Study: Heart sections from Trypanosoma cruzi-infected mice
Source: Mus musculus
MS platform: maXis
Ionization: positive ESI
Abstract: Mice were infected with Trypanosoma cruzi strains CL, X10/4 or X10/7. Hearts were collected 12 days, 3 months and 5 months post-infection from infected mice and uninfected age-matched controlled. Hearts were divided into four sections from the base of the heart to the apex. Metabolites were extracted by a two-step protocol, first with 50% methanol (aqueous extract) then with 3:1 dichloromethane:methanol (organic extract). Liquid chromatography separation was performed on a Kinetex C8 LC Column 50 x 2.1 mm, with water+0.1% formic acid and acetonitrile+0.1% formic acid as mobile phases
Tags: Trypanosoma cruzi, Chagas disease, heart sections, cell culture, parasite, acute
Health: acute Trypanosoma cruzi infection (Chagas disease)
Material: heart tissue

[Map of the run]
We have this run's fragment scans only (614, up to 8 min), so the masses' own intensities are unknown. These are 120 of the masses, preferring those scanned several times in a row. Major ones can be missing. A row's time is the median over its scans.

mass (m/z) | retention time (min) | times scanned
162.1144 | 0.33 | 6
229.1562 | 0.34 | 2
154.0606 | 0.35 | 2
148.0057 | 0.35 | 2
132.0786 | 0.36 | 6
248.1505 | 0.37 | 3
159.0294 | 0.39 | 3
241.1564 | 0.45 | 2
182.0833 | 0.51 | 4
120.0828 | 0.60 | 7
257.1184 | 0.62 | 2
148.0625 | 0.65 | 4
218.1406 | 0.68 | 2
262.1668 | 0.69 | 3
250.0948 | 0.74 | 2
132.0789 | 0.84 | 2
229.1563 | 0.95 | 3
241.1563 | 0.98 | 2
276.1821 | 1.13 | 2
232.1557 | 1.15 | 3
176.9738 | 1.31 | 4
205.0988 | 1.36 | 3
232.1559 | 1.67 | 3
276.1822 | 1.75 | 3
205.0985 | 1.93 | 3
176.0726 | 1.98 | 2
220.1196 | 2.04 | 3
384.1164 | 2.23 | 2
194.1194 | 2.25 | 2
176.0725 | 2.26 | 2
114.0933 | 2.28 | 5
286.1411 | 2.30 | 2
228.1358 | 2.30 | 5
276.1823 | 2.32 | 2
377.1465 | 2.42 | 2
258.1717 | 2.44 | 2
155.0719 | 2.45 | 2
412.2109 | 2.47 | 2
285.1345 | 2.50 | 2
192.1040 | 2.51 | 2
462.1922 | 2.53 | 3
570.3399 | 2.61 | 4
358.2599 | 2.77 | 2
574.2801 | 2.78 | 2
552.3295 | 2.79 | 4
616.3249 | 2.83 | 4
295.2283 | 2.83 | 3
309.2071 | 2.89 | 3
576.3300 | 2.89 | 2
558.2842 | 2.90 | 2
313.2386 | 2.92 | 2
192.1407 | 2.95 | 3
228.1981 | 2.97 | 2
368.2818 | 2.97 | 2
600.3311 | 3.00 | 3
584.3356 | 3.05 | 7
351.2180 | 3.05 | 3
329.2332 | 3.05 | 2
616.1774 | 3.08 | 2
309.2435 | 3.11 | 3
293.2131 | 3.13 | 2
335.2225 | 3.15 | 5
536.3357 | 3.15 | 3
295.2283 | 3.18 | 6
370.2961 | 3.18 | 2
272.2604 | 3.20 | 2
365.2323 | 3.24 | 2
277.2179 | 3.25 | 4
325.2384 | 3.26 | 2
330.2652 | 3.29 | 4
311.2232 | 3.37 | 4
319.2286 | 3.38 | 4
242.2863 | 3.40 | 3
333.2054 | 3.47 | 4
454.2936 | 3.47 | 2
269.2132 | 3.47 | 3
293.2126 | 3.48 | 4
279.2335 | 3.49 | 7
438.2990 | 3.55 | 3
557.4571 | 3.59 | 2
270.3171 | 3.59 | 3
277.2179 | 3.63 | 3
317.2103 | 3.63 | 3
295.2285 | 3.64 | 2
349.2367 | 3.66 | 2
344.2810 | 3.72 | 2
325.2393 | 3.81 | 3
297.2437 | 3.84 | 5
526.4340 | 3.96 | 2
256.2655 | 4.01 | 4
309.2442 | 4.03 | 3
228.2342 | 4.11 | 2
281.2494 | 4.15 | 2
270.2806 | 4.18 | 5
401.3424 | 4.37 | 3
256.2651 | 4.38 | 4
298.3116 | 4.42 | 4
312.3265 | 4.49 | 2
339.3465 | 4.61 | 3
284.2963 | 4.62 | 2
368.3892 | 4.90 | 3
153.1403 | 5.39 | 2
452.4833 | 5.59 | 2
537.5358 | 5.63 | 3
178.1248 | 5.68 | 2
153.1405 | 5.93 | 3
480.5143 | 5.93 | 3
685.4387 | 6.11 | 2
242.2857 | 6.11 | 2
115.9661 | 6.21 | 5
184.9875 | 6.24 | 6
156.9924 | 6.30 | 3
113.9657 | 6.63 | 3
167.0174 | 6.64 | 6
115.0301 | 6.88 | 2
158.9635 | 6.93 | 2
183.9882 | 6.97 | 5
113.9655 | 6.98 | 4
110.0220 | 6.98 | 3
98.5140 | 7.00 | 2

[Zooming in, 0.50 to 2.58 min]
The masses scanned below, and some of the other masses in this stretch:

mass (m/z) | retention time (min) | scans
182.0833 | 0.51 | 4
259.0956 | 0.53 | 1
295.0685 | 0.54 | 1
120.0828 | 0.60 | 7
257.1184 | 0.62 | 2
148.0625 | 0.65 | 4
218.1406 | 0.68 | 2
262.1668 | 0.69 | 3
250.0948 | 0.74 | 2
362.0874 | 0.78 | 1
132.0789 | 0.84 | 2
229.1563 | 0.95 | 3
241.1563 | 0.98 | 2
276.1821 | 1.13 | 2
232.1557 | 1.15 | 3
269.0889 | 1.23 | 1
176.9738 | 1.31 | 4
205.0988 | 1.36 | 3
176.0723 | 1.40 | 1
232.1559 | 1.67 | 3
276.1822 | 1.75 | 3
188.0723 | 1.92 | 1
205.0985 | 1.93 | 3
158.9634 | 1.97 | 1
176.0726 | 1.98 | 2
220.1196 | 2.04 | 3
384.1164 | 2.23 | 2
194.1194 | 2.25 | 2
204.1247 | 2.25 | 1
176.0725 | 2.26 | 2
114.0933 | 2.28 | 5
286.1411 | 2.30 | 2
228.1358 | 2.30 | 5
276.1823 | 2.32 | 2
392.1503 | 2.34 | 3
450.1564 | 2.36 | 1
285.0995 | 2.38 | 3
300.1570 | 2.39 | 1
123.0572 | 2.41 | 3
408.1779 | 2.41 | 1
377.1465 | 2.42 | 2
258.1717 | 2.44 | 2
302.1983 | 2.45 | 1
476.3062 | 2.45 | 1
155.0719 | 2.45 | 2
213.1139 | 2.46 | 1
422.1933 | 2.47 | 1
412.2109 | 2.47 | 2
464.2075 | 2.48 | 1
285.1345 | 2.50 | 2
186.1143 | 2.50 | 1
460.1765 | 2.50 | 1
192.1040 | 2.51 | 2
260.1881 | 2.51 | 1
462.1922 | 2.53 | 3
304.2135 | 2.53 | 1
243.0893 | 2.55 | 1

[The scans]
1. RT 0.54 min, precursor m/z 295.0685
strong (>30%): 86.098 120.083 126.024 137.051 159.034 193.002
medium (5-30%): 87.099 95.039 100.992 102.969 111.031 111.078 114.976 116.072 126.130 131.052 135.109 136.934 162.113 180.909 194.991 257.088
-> By mass alone: 116.072 C5H10NO2+, 86.098 C5H12N+. Often a marker: 86.098 (leucine or isoleucine immonium); isomers are possible.

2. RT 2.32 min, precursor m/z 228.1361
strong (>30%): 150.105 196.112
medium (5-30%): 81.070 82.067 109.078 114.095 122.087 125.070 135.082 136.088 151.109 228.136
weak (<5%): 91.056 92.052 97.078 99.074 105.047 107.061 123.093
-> Losses from the precursor: CH4O to 196.112. Best ion formula, uncertain: C10H18N3O3+. A better scan would help confirm this.

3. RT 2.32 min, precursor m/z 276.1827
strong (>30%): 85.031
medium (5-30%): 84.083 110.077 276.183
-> Ion formula C13H26NO5+; adduct and structure open. A better scan would help confirm this. Much of the strong signal is not assigned to this ion.

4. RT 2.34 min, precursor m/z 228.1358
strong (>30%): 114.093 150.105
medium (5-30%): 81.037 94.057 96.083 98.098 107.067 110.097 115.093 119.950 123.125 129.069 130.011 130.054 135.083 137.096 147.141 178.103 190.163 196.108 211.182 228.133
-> Best ion formula, uncertain: C10H18N3O3+. A better scan would help confirm this. Much of the strong signal is not assigned to this ion.

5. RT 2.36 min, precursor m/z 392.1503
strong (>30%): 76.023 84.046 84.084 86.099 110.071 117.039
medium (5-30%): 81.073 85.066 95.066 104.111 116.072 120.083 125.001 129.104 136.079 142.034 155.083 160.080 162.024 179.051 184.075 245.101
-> Best ion formula, uncertain: C19H26N3O2S2+. A better scan would help confirm this. Much of the strong signal is not assigned to this ion.

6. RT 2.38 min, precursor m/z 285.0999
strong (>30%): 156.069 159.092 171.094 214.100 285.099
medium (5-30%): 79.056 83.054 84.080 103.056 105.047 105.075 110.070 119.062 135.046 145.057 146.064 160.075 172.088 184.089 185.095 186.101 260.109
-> By mass alone: 84.080 C5H10N+, 79.056 C6H7+. Candidate ion formulas, none certain: C12H18N2O4P+, score 0.15.

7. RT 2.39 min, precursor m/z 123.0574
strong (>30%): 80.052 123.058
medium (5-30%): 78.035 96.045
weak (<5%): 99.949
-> Losses from the precursor: HNCO to 80.052, CH3NO to 78.035.

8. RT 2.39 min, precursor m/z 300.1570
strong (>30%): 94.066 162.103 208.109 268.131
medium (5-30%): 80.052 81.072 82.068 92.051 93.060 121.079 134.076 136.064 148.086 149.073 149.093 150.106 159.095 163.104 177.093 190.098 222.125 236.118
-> Losses from the precursor: CH4O to 268.131. By mass alone: 94.066 C6H8N+.

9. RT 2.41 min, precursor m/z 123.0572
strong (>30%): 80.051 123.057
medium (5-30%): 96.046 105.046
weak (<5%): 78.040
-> Losses from the precursor: H2O to 105.046, HCN to 96.046, HNCO to 80.051. By mass alone: 80.051 C5H6N+.

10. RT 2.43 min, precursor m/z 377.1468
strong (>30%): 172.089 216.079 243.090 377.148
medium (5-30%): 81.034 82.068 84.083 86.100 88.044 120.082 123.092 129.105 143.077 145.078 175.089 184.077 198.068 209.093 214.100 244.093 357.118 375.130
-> Assigned product ions: 209.093 C10H13N2O3+, 184.077 C12H10NO+, 120.082 C8H10N+, 81.034 C5H5O+. [M+H]+ of C17H20N4O6; best candidate, uncertain: Riboflavin, Cc1cc2nc3c(=O)[nH]c(=O)nc-3n(CC(O)C(O)C(O)CO)c2cc1C. Estimated probability 0.56. Class: Pteridines and derivatives.
Structure candidates for C17H20N4O6 [M+H]+, most likely first:
  Riboflavin, Cc1cc2nc3c(=O)[nH]c(=O)nc-3n(CC(O)C(O)C(O)CO)c2cc1C: 56%
  Cc1ccc2c(nc3c(=O)[nH]c(=O)nc-3n2CC(O)C(O)C(O)CO)c1C: 10%
  Cc1cc2nc3[nH]c(=O)n(CC(O)C(O)C(O)CO)c(=O)c3nc2cc1C: 6%
  Cc1ccc2nc3c(=O)[nH]c(=O)nc-3n(CC(O)C(O)C(O)CO)c2c1C: 3%
  something else: 25%

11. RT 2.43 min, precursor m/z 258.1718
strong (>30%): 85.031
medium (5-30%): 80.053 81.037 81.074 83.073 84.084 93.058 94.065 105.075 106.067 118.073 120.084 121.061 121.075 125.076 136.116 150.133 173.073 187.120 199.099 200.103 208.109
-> Losses from the precursor: C3H9N to 199.099. Best ion formula, uncertain: C13H24NO4+. A better scan would help confirm this. Much of the strong signal is not assigned to this ion.

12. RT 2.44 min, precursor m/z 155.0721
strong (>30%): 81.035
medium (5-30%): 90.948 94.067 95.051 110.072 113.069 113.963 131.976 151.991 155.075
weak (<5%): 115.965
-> Best ion formula, uncertain: C8H11O3+. A better scan would help confirm this. Estimated probability 0.83.

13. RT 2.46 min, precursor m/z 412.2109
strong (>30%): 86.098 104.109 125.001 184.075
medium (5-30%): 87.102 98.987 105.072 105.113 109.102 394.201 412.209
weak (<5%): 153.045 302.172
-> Fragment formulas: 394.201 C17H33NO7P+, 302.172 C11H29NO6P+, 125.001 C2H6O4P+, 109.102 C8H13+. Tentatively the lipid LPC 9:1;O (C17H34NO8P, [M+H]+). Estimated probability 0.72.

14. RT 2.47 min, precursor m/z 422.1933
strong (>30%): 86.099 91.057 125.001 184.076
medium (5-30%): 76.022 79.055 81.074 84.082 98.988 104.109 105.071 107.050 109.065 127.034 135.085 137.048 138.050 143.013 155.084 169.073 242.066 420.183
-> By mass alone: 105.071 C8H9+, 104.109 C5H14NO+, 84.082 C5H10N+, 79.055 C6H7+. Often a marker: 104.109 (choline), 84.082 (lysine or pipecolate immonium); isomers are possible.

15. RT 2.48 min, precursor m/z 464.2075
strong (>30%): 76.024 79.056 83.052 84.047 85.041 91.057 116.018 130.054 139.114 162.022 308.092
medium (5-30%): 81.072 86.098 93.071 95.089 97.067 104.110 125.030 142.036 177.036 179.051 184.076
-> Ion formula C19H34N3O8S+; adduct and structure open. Estimated probability 1.00. Class: Carboxylic acids and derivatives.

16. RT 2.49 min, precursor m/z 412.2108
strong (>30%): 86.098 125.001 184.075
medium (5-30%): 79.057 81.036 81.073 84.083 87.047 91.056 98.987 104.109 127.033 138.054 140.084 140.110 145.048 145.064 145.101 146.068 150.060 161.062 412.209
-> C17H35NO8P+; most likely C17H34NO8P as [M+H]+. No structure assigned. A better scan would help confirm this. Estimated probability 0.71.

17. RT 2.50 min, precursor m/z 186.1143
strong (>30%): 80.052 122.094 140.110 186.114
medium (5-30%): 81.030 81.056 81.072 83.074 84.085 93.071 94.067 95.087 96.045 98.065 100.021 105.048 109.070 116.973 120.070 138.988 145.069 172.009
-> Losses from the precursor: CH2O2 to 140.110. Ion formula C9H16NO3+; adduct and structure open. A better scan would help confirm this. Much of the strong signal is not assigned to this ion.

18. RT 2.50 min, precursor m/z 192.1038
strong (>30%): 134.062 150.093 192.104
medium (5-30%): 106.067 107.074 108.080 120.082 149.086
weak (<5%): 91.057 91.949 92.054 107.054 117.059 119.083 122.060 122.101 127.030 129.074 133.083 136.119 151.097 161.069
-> Losses from the precursor: C2H2O to 150.093. Ion formula C11H14NO2+; adduct and structure open. A better scan would help confirm this.

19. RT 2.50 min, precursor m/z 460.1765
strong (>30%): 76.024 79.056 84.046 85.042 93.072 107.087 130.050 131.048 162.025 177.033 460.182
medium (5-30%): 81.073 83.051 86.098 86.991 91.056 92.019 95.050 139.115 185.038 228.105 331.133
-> Losses from the precursor: C5H7NO3 to 331.133. By mass alone: 130.050 C5H8NO3+, 107.087 C8H11+, 86.098 C5H12N+, 83.051 C5H7O+.

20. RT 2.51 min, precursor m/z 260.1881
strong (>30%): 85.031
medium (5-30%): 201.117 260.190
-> Ion formula C13H26NO4+; adduct and structure open. A better scan would help confirm this. Much of the strong signal is not assigned to this ion.

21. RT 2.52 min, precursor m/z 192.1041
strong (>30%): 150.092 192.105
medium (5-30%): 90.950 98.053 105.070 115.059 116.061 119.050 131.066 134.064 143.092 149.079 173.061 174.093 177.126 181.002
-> Losses from the precursor: H2O to 174.093. By mass alone: 105.070 C8H9+.

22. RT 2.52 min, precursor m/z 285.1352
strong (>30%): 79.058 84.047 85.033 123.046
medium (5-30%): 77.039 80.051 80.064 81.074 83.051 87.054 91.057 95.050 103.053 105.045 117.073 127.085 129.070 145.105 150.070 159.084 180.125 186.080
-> Best ion formula, uncertain: C14H21O6+. Another ion of the same compound would help confirm this. Much of the strong signal is not assigned to this ion.

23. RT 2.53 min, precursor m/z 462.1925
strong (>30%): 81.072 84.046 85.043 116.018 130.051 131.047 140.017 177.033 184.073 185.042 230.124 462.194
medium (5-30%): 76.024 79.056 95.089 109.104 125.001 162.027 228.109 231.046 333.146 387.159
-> Losses from the precursor: C2H5NO2 to 387.159.

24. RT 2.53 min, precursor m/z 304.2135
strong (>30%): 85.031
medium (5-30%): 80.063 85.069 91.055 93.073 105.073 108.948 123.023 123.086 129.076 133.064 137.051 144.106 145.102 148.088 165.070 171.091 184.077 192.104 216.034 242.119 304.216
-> Ion formula C15H30NO5+; adduct and structure open. A better scan would help confirm this. Much of the strong signal is not assigned to this ion.

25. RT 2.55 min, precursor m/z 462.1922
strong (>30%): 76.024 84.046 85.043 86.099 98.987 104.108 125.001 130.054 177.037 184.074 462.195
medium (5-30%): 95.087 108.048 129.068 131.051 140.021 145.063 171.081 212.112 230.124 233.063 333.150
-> Losses from the precursor: C5H7NO3 to 333.150. By mass alone: 104.108 C5H14NO+, 95.087 C7H11+. Often a marker: 104.108 (choline); isomers are possible.

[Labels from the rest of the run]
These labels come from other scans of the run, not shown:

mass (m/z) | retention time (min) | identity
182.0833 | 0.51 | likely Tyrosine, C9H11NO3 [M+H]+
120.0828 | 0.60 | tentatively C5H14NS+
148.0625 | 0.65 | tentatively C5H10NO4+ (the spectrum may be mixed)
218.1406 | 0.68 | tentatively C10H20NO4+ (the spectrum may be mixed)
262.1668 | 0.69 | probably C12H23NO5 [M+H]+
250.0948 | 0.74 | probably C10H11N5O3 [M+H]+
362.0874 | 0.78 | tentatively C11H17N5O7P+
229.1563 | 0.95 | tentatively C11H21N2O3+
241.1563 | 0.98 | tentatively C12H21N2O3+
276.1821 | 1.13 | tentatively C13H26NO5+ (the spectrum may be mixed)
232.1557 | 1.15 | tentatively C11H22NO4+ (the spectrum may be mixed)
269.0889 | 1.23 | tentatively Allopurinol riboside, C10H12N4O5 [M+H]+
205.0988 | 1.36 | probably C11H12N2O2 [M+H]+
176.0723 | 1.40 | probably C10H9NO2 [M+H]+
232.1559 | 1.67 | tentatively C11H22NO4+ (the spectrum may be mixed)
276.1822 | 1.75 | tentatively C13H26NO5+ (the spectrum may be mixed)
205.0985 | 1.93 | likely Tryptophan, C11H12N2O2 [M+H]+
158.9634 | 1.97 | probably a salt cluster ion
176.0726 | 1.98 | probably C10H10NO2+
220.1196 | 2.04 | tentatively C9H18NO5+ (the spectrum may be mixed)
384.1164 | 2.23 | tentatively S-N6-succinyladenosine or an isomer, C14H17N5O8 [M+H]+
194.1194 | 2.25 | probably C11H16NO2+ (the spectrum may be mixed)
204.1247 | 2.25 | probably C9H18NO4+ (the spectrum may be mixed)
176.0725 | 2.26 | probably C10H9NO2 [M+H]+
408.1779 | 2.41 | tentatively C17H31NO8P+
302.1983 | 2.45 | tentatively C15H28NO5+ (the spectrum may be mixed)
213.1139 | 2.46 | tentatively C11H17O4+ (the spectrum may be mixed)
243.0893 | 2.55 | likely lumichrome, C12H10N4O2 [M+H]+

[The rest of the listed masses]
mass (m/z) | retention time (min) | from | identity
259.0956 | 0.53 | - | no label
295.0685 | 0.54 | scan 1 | no label
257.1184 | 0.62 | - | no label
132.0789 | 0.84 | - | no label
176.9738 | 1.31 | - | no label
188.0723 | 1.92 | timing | probably [M+H-NH3]+ of the molecule that gives 205.0985 (likely Tryptophan)
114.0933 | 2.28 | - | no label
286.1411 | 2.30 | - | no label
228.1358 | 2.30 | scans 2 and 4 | tentatively C10H18N3O3+
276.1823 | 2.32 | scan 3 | probably C13H26NO5+ (the spectrum may be mixed)
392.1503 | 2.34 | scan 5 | tentatively C19H26N3O2S2+ (the spectrum may be mixed)
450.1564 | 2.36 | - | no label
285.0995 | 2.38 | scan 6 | no label
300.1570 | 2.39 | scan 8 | no label
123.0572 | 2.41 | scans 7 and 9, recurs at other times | no label (perhaps background, or a peak's tail)
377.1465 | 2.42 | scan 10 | tentatively Riboflavin, C17H20N4O6 [M+H]+
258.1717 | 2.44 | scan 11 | tentatively C13H24NO4+ (the spectrum may be mixed)
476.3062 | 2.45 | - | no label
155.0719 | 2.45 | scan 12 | tentatively C8H11O3+
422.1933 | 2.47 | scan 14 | no label
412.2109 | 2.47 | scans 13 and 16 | tentatively LPC 9:1;O, C17H34NO8P [M+H]+
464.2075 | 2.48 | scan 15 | C19H34N3O8S+
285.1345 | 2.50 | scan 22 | tentatively C14H21O6+ (the spectrum may be mixed)
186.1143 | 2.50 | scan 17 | probably C9H16NO3+ (the spectrum may be mixed)
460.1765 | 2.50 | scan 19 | no label
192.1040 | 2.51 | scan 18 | probably C11H14NO2+
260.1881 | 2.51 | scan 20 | probably C13H26NO4+ (the spectrum may be mixed)
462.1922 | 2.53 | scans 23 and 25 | no label
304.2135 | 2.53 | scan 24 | probably C15H30NO5+ (the spectrum may be mixed)

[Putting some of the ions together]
- At 1.93 min, 2 masses probably come from one molecule, likely Tryptophan (C11H12N2O2): 205.0985 [M+H]+ and 188.0723 [M+H-NH3]+.